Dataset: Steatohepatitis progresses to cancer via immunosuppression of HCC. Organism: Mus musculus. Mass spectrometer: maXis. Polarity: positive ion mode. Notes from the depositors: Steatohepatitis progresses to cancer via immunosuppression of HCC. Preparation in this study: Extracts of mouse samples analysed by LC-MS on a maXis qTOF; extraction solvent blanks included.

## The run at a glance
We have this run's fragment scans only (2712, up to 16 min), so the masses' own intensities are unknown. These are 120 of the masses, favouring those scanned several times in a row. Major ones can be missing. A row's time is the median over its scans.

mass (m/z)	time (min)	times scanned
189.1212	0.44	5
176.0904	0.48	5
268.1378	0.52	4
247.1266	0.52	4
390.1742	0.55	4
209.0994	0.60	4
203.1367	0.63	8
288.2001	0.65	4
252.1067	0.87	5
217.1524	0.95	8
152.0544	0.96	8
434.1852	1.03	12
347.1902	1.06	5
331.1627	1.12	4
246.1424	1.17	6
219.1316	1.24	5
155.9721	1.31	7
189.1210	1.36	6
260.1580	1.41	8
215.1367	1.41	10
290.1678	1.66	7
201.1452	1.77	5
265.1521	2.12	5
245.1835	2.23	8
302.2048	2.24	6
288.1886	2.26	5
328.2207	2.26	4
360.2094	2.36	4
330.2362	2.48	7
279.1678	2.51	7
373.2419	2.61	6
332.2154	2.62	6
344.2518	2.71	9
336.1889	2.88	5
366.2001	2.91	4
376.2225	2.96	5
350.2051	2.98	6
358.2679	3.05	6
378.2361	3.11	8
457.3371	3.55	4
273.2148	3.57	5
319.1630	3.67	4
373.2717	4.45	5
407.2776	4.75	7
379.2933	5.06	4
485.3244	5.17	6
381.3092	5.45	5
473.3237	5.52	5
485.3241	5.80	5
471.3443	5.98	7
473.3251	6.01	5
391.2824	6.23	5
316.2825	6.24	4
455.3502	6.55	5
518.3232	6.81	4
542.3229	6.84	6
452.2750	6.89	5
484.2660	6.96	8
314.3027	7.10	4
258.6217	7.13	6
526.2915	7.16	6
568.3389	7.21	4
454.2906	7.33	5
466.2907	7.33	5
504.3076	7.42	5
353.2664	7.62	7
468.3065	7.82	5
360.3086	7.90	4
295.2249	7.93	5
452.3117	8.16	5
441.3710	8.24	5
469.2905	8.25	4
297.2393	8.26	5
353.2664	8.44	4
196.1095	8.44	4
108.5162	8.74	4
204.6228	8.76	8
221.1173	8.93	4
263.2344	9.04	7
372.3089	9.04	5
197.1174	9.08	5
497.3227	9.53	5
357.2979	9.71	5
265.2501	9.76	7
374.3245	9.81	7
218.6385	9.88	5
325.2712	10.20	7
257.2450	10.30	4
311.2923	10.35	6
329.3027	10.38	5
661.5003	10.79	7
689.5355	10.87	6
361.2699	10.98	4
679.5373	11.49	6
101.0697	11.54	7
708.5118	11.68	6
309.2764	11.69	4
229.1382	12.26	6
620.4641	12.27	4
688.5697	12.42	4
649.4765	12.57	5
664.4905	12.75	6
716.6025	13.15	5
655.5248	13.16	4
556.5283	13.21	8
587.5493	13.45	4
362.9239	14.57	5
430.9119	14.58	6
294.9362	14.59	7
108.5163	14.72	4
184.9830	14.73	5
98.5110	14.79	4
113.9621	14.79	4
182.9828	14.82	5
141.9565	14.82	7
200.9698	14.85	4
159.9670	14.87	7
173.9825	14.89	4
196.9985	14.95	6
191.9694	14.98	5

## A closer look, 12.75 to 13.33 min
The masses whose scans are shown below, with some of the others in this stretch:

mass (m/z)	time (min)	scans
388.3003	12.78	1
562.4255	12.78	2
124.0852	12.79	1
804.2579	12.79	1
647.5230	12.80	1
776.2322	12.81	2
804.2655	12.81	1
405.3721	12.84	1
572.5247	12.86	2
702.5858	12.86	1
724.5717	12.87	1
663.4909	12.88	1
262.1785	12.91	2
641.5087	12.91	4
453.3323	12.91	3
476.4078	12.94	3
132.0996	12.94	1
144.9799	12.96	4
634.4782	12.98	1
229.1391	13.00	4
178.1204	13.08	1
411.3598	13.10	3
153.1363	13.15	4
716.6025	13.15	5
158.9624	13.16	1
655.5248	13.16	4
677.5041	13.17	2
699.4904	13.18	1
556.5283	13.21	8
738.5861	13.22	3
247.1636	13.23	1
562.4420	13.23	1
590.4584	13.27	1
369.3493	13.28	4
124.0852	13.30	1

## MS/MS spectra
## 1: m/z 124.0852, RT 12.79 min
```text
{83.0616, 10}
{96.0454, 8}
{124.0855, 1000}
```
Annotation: The ion is C6H10N3+. A better scan would help confirm this.

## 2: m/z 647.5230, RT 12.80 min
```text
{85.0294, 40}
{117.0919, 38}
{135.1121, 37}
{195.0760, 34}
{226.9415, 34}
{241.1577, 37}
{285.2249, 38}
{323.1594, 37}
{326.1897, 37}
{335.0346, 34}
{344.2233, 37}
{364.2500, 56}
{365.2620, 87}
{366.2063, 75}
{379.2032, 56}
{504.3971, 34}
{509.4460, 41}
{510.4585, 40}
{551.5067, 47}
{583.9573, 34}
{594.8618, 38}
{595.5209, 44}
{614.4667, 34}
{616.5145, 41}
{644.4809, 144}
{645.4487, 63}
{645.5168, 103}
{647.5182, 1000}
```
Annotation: Tentative composition C40H71O6+. A better scan would help confirm this.

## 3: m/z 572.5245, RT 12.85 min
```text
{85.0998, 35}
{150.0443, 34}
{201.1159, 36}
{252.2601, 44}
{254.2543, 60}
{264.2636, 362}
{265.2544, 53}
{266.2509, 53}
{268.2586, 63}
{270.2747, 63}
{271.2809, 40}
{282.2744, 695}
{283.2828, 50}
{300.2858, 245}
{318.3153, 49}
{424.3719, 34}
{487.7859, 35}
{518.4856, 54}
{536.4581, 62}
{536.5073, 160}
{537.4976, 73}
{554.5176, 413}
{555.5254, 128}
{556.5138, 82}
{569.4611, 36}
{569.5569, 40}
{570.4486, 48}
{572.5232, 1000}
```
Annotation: A weak lead: Cer 34:0;O4, C34H69NO5, [M+H]+. A better scan would help confirm this.
Assigned peaks:
  m/z 85.0998 C6H13+
  m/z 264.2636 C18H34N+
  m/z 268.2586 C17H34NO+
  m/z 270.2747 C17H36NO+
  m/z 282.2744 C18H36NO+
  m/z 300.2858 C18H38NO2+
  m/z 518.4856 C34H64NO2+ (loss of 3 H2O)
  m/z 572.5232 C34H70NO5+ (precursor)

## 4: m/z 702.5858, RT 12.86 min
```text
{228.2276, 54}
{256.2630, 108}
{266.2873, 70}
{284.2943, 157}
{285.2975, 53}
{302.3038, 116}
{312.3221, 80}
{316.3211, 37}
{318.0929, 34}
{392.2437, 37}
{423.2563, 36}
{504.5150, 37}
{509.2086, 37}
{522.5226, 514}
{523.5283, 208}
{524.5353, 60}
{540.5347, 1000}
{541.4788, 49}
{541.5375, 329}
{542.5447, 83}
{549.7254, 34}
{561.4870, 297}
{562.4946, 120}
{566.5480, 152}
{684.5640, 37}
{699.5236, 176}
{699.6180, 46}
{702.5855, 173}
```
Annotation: Likely the lipid HexCer 34:0;O2 (C40H79NO8, [M+H]+).
Assigned peaks:
  m/z 256.2630 C16H34NO+
  m/z 284.2943 C18H38NO+
  m/z 302.3038 C18H40NO2+
  m/z 312.3221 C20H42NO+
  m/z 522.5226 C34H68NO2+ (loss of C6H12O6)
  m/z 524.5353 C34H70NO2+ (loss of C6H10O6)
  m/z 540.5347 C34H70NO3+ (loss of C6H10O5)
  m/z 541.4788 C33H65O5+ (loss of C7H15NO3)
  m/z 542.5447 C34H72NO3+ (loss of C6H8O5)
  m/z 562.4946 C32H68NO6+ (loss of C8H12O2)
  m/z 566.5480 C36H72NO3+ (loss of C4H8O5)
  m/z 702.5855 C40H80NO8+ (precursor)

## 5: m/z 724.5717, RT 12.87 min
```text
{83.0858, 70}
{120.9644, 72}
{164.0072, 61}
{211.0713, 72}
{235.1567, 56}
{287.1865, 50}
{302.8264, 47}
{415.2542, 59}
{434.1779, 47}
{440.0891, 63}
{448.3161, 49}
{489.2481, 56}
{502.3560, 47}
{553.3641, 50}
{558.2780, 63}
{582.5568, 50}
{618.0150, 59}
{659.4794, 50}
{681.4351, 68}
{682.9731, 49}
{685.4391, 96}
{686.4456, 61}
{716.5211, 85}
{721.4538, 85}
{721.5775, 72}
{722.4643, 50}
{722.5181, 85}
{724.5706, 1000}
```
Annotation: Appears at about the same time as scan 4, and the two masses fit one molecule, C40H79NO8, as [M+H]+ there and [M+Na]+ here. So this ion is probably C40H79NNaO8+.

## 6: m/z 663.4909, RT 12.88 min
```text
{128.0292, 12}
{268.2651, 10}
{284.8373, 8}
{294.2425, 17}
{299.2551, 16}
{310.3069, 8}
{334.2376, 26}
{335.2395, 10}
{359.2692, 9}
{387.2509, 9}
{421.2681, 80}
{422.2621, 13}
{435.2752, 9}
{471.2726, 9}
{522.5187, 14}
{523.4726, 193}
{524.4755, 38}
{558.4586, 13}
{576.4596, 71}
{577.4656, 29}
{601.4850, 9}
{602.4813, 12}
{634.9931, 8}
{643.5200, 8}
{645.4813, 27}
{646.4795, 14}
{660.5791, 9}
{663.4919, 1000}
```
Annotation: Tentative composition C36H68N2NaO7+.
Structure candidates for C36H68N2O7 [M+Na]+, most likely first:
  CC(C)CCCCCCCCCCCC(=O)OC(CCCCCCCCCCC(C)C)CC(=O)NCC(=O)NC(CO)C(=O)O 25%
  NAGlySer 15:0/16:0, CCCCCCCCCCCCCCC(=O)OC(CCCCCCCC)CCCCCCC(=O)NCC(=O)NC(CO)C(=O)O 3%
  none of these 72%
Assigned peaks:
  m/z 128.0292 C3H7NNaO3+
  m/z 294.2425 C18H32NO2+
  m/z 299.2551 C18H35O3+
  m/z 310.3069 C20H40NO+
  m/z 435.2752 C22H40N2NaO5+
  m/z 522.5187 C34H68NO2+ (loss of C2NNaO5)
  m/z 523.4726 C30H64N2NaO3+ (loss of C6H4O4)
  m/z 601.4850 C35H66N2NaO4+ (loss of CH2O3)
  m/z 645.4813 C36H66N2NaO6+ (loss of H2O)
  m/z 663.4919 C36H68N2NaO7+ (precursor)

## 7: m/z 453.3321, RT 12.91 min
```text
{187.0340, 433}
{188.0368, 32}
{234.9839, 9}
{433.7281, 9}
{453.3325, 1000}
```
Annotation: Tentative composition C28H46NaO3+.
Structure candidates for C28H46O3 [M+Na]+, most likely first:
  Cc1c(O)cc2c(c1C=O)OC(C)(CCCC(C)CCCC(C)CCCC(C)C)CC2 11%
  Cc1cc(O)c(C=O)c2c1OC(C)(CCCC(C)CCCC(C)CCCC(C)C)CC2 10%
  CC(=O)c1c(O)ccc2c1OC(C)(CCCC(C)CCCC(C)CCCC(C)C)CC2 6%
  CC(=O)c1cc2c(cc1O)OC(C)(CCCC(C)CCCC(C)CCCC(C)C)CC2 4%
  none of these 69%
Assigned peaks:
  m/z 187.0340 C9H8NaO3+
  m/z 453.3325 C28H46NaO3+ (precursor)

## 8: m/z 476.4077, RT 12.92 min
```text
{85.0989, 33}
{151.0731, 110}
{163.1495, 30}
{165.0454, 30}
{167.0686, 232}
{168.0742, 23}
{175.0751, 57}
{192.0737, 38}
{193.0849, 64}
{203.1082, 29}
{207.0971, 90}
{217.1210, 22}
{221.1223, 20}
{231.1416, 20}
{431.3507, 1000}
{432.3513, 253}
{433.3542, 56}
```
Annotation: Tentative composition C30H54NO3+. A better scan would help confirm this.
Assigned peaks:
  m/z 151.0731 C9H11O2+
  m/z 167.0686 C9H11O3+
  m/z 175.0751 C11H11O2+
  m/z 193.0849 C11H13O3+
  m/z 431.3507 C28H47O3+ (loss of C2H7N)

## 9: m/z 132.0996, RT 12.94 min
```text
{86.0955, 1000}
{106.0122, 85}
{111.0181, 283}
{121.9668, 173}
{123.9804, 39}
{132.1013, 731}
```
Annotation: C6H14NO2+; most likely C6H13NO2 as [M+H]+. No structure assigned. Class: Carboxylic acids and derivatives.
Structure candidates for C6H13NO2 [M+H]+, most likely first:
  Isoleucine, CCC(C)C(N)C(=O)O 16%
  Leucine, CC(C)CC(N)C(=O)O 5%
  none of these 79%
Assigned peaks:
  m/z 86.0955 C5H12N+ (loss of CH2O2)
  m/z 132.1013 C6H14NO2+ (precursor)

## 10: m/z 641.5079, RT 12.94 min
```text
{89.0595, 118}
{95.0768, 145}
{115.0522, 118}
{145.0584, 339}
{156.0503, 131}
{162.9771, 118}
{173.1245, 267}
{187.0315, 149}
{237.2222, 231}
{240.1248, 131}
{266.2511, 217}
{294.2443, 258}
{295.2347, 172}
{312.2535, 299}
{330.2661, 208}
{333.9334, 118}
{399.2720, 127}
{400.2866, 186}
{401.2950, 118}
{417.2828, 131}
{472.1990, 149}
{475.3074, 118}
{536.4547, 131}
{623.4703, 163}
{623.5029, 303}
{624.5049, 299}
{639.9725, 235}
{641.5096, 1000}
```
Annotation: Tentative composition C36H69N2O7+.
Structure candidates for C36H68N2O7 [M+H]+, most likely first:
  CC(C)CCCCCCCCCCCC(=O)OC(CCCCCCCCCCC(C)C)CC(=O)NCC(=O)NC(CO)C(=O)O 38%
  Topostin D (D640), CCCCCCCCCCCCCC(CC(=O)NCC(=O)NC(CO)C(=O)O)OC(=O)CCCCCCCCCCCC(C)C 14%
  none of these 48%
Assigned peaks:
  m/z 115.0522 C9H7+
  m/z 145.0584 C5H9N2O3+
  m/z 156.0503 C3H10NO6+
  m/z 187.0315 C6H7N2O5+
  m/z 295.2347 C17H31N2O2+
  m/z 399.2720 C22H39O6+
  m/z 401.2950 C21H41N2O5+
  m/z 417.2828 C22H41O7+
  m/z 641.5096 C36H69N2O7+ (precursor)

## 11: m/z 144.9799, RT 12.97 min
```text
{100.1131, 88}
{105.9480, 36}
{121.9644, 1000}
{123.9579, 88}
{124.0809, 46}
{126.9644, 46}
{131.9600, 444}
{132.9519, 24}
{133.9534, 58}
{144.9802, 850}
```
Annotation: Reads as inorganic or metal-containing ion. A better scan would help confirm this.

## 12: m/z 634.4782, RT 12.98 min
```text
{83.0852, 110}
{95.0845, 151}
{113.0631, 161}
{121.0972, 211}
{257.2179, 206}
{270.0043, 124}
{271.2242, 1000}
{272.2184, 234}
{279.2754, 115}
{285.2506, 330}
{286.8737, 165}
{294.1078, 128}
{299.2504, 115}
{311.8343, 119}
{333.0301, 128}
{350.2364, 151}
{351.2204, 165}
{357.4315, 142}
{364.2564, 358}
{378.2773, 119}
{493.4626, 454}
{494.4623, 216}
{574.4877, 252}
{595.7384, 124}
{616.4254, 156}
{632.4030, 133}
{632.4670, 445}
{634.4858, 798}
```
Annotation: Fragments with one fitting formula: 83.0852 C6H11+.

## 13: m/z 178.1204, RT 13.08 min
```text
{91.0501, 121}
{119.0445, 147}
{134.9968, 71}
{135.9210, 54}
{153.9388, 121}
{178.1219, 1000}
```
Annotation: The ion is C11H16NO+. A better scan would help confirm this.

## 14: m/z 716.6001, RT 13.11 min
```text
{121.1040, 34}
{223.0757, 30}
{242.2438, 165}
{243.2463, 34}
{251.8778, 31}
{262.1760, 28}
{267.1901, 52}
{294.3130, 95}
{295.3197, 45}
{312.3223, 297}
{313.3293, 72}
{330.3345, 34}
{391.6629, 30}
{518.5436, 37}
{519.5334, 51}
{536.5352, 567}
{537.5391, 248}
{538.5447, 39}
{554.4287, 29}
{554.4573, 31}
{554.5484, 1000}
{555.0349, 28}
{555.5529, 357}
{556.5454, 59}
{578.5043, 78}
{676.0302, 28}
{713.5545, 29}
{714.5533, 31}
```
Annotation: A weak lead: HexCer 35:0;O2, C41H81NO8, [M+H]+. A better scan would help confirm this.
Assigned peaks:
  m/z 242.2438 C15H32NO+
  m/z 294.3130 C20H40N+
  m/z 312.3223 C20H42NO+
  m/z 536.5352 C35H70NO2+ (loss of C6H12O6)
  m/z 554.5484 C35H72NO3+ (loss of C6H10O5)
  m/z 556.5454 C38H70NO+

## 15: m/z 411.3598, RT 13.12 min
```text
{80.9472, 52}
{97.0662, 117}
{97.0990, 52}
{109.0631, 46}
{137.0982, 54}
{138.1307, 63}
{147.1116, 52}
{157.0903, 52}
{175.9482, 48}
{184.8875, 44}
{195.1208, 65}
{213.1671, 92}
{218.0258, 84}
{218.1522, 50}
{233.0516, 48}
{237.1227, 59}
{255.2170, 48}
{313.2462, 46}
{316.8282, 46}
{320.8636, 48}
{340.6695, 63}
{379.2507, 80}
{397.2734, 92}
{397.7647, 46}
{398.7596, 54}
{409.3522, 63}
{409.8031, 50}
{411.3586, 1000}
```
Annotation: Tentative composition C29H47O+. A better scan would help confirm this.

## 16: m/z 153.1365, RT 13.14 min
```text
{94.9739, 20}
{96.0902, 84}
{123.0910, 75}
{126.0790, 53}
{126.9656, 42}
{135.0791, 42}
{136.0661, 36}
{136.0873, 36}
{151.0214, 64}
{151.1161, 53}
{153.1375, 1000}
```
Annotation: Tentative composition C9H17N2+. A better scan would help confirm this.

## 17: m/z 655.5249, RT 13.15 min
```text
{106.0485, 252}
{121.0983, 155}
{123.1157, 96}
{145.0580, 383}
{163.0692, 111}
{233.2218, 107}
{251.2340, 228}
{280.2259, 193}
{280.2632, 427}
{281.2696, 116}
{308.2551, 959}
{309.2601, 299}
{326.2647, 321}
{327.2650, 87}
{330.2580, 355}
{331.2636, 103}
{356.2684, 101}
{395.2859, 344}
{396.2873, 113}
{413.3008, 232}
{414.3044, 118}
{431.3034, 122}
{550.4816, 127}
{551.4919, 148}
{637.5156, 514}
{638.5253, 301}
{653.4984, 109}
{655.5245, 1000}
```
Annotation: C37H71N2O7+; most likely C37H70N2O7 as [M+H]+. No structure assigned. Class: Carboxylic acids and derivatives.
Structure candidates for C37H70N2O7 [M+H]+, most likely first:
  CC(C)CCCCCCCCCCCC(=O)OC(CCCCCCCCCCCC(C)C)CC(=O)NCC(=O)NC(CO)C(=O)O 49%
  NAGlySer 15:0/17:0, CCCCCCCCCCCCCCC(=O)OC(CCCCCCCC)CCCCCCCC(=O)NCC(=O)NC(CO)C(=O)O 5%
  none of these 46%
Assigned peaks:
  m/z 106.0485 C3H8NO3+
  m/z 123.1157 C9H15+
  m/z 145.0580 C5H9N2O3+
  m/z 163.0692 C5H11N2O4+
  m/z 233.2218 C12H29N2O2+
  m/z 251.2340 C17H31O+
  m/z 280.2259 C17H30NO2+
  m/z 280.2632 C18H34NO+
  m/z 308.2551 C19H34NO2+
  m/z 326.2647 C19H36NO3+
  m/z 327.2650 C23H35O+
  m/z 330.2580 C18H36NO4+
  m/z 395.2859 C22H39N2O4+
  m/z 413.3008 C22H41N2O5+
  m/z 431.3034 C22H43N2O6+
  m/z 550.4816 C34H64NO4+ (loss of C3H7NO3)
  m/z 655.5245 C37H71N2O7+ (precursor)

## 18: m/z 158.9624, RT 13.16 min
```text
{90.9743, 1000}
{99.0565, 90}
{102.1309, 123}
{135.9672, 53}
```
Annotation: Reads as salt cluster ion. A better scan would help confirm this.

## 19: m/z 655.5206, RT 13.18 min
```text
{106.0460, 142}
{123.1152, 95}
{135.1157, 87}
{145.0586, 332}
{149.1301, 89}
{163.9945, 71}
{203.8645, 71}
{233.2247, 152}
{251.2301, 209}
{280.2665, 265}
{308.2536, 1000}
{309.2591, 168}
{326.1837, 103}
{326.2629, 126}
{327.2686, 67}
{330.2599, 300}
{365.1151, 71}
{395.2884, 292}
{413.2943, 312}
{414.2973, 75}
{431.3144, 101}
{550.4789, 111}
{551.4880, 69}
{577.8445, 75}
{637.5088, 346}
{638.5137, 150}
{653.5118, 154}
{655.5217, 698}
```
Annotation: C37H71N2O7+; most likely C37H70N2O7 as [M+H]+. No structure assigned. Class: Carboxylic acids and derivatives.
Structure candidates for C37H70N2O7 [M+H]+, most likely first:
  CC(C)CCCCCCCCCCCC(=O)OC(CCCCCCCCCCCC(C)C)CC(=O)NCC(=O)NC(CO)C(=O)O 49%
  NAGlySer 15:0/17:0, CCCCCCCCCCCCCCC(=O)OC(CCCCCCCC)CCCCCCCC(=O)NCC(=O)NC(CO)C(=O)O 5%
  none of these 46%
Assigned peaks:
  m/z 123.1152 C9H15+
  m/z 135.1157 C10H15+
  m/z 145.0586 C5H9N2O3+
  m/z 149.1301 C11H17+
  m/z 233.2247 C17H29+
  m/z 308.2536 C19H34NO2+
  m/z 326.2629 C19H36NO3+
  m/z 330.2599 C18H36NO4+
  m/z 395.2884 C22H39N2O4+
  m/z 413.2943 C22H41N2O5+
  m/z 550.4789 C34H64NO4+ (loss of C3H7NO3)
  m/z 637.5088 C37H69N2O6+ (loss of H2O)
  m/z 655.5217 C37H71N2O7+ (precursor)

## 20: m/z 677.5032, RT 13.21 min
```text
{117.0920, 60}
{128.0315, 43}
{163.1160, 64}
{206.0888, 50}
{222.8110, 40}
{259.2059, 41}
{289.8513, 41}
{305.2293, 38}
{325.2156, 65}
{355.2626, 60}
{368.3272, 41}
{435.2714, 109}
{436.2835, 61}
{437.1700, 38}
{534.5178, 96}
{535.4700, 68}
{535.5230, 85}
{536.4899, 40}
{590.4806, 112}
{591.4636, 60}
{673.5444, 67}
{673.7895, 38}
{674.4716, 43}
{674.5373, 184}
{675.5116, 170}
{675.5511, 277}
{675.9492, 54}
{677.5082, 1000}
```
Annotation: Comes out with scan 17, and together they fit one molecule, C37H70N2O7, as [M+H]+ there and [M+Na]+ here. That would make the ion C37H70N2NaO7+.

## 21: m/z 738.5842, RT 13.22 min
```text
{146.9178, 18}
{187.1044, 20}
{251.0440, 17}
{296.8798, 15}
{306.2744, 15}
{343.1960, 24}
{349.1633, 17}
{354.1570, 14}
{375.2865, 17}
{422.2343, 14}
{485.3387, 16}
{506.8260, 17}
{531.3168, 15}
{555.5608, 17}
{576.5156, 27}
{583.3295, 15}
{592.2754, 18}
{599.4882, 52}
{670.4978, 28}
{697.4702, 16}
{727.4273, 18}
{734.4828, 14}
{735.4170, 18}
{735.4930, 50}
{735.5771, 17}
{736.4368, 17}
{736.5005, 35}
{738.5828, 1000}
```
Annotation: Elutes with scan 14, and together they fit one molecule, C41H81NO8, as [M+H]+ there and [M+Na]+ here. The ion is then C41H81NNaO8+.

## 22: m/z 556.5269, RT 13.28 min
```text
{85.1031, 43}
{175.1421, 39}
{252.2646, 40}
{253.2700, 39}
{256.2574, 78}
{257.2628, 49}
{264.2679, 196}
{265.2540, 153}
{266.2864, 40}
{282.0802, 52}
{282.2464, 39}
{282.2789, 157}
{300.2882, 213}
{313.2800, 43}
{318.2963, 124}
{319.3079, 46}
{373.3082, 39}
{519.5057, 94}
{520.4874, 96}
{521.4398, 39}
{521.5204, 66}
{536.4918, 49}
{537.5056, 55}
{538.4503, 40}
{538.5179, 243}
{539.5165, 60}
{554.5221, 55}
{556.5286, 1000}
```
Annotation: A weak lead: Cer 34:0;O3, C34H69NO4, [M+H]+.

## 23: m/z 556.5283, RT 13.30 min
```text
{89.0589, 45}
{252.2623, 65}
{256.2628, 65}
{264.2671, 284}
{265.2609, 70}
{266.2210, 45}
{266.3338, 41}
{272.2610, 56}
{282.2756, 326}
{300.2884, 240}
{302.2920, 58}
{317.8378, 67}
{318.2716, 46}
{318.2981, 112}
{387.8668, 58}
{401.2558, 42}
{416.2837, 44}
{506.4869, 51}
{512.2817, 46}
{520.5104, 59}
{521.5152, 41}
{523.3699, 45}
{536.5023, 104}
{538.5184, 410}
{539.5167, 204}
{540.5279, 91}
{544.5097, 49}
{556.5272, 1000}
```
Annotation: A weak lead: Cer 34:0;O3, C34H69NO4, [M+H]+.
Assigned peaks:
  m/z 256.2628 C16H34NO+
  m/z 264.2671 C18H34N+
  m/z 282.2756 C18H36NO+
  m/z 300.2884 C18H38NO2+
  m/z 318.2981 C18H40NO3+
  m/z 506.4869 C33H64NO2+
  m/z 538.5184 C34H68NO3+ (loss of H2O)
  m/z 556.5272 C34H70NO4+ (precursor)

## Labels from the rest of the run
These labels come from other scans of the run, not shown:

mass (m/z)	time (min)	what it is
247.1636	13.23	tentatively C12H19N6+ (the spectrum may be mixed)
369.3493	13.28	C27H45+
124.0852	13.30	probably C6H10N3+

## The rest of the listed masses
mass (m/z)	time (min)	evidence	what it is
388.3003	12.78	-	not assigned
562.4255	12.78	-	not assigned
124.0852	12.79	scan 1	probably C6H10N3+
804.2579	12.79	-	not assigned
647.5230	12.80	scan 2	tentatively C40H71O6+
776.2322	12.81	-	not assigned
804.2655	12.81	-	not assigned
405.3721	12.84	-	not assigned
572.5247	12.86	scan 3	tentatively Cer 34:0;O4, C34H69NO5 [M+H]+
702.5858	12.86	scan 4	likely HexCer 34:0;O2, C40H79NO8 [M+H]+
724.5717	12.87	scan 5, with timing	probably [M+Na]+ of the molecule that gives 702.5858 (likely HexCer 34:0;O2)
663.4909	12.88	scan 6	tentatively C36H68N2NaO7+
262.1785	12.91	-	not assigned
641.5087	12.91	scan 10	tentatively C36H69N2O7+
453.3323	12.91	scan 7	tentatively C28H46NaO3+
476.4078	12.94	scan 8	tentatively C30H54NO3+
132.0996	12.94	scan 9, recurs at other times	probably C6H13NO2 [M+H]+ (perhaps background, or a peak's tail)
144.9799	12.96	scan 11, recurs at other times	probably an inorganic or metal-containing ion (perhaps background, or a peak's tail)
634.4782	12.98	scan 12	not assigned
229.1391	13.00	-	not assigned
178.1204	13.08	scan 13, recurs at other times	probably C11H16NO+ (perhaps background, or a peak's tail)
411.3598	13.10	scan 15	tentatively C29H47O+
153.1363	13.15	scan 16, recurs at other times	tentatively C9H17N2+ (perhaps background, or a peak's tail)
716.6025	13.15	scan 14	tentatively HexCer 35:0;O2, C41H81NO8 [M+H]+
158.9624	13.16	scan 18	probably a salt cluster ion
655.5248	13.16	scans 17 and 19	probably C37H70N2O7 [M+H]+
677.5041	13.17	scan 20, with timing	probably [M+Na]+ of the molecule that gives 655.5248 (C37H70N2O7)
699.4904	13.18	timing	probably [M+2Na-H]+ of the molecule that gives 655.5248 (C37H70N2O7)
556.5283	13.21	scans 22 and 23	tentatively Cer 34:0;O3, C34H69NO4 [M+H]+
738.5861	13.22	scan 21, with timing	probably [M+Na]+ of the molecule that gives 716.6025 (tentatively HexCer 35:0;O2)
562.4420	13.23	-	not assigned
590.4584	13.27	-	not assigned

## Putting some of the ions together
- At 12.86 min, 2 masses probably come from one molecule, likely HexCer 34:0;O2 (C40H79NO8): 702.5858 [M+H]+ and 724.5717 [M+Na]+.
- At 13.15 min, 2 masses probably come from one molecule, tentatively HexCer 35:0;O2 (C41H81NO8): 716.6025 [M+H]+ and 738.5861 [M+Na]+.
- At 13.16 min, 3 masses probably come from one molecule, C37H70N2O7: 655.5248 [M+H]+, 677.5041 [M+Na]+ and 699.4904 [M+2Na-H]+.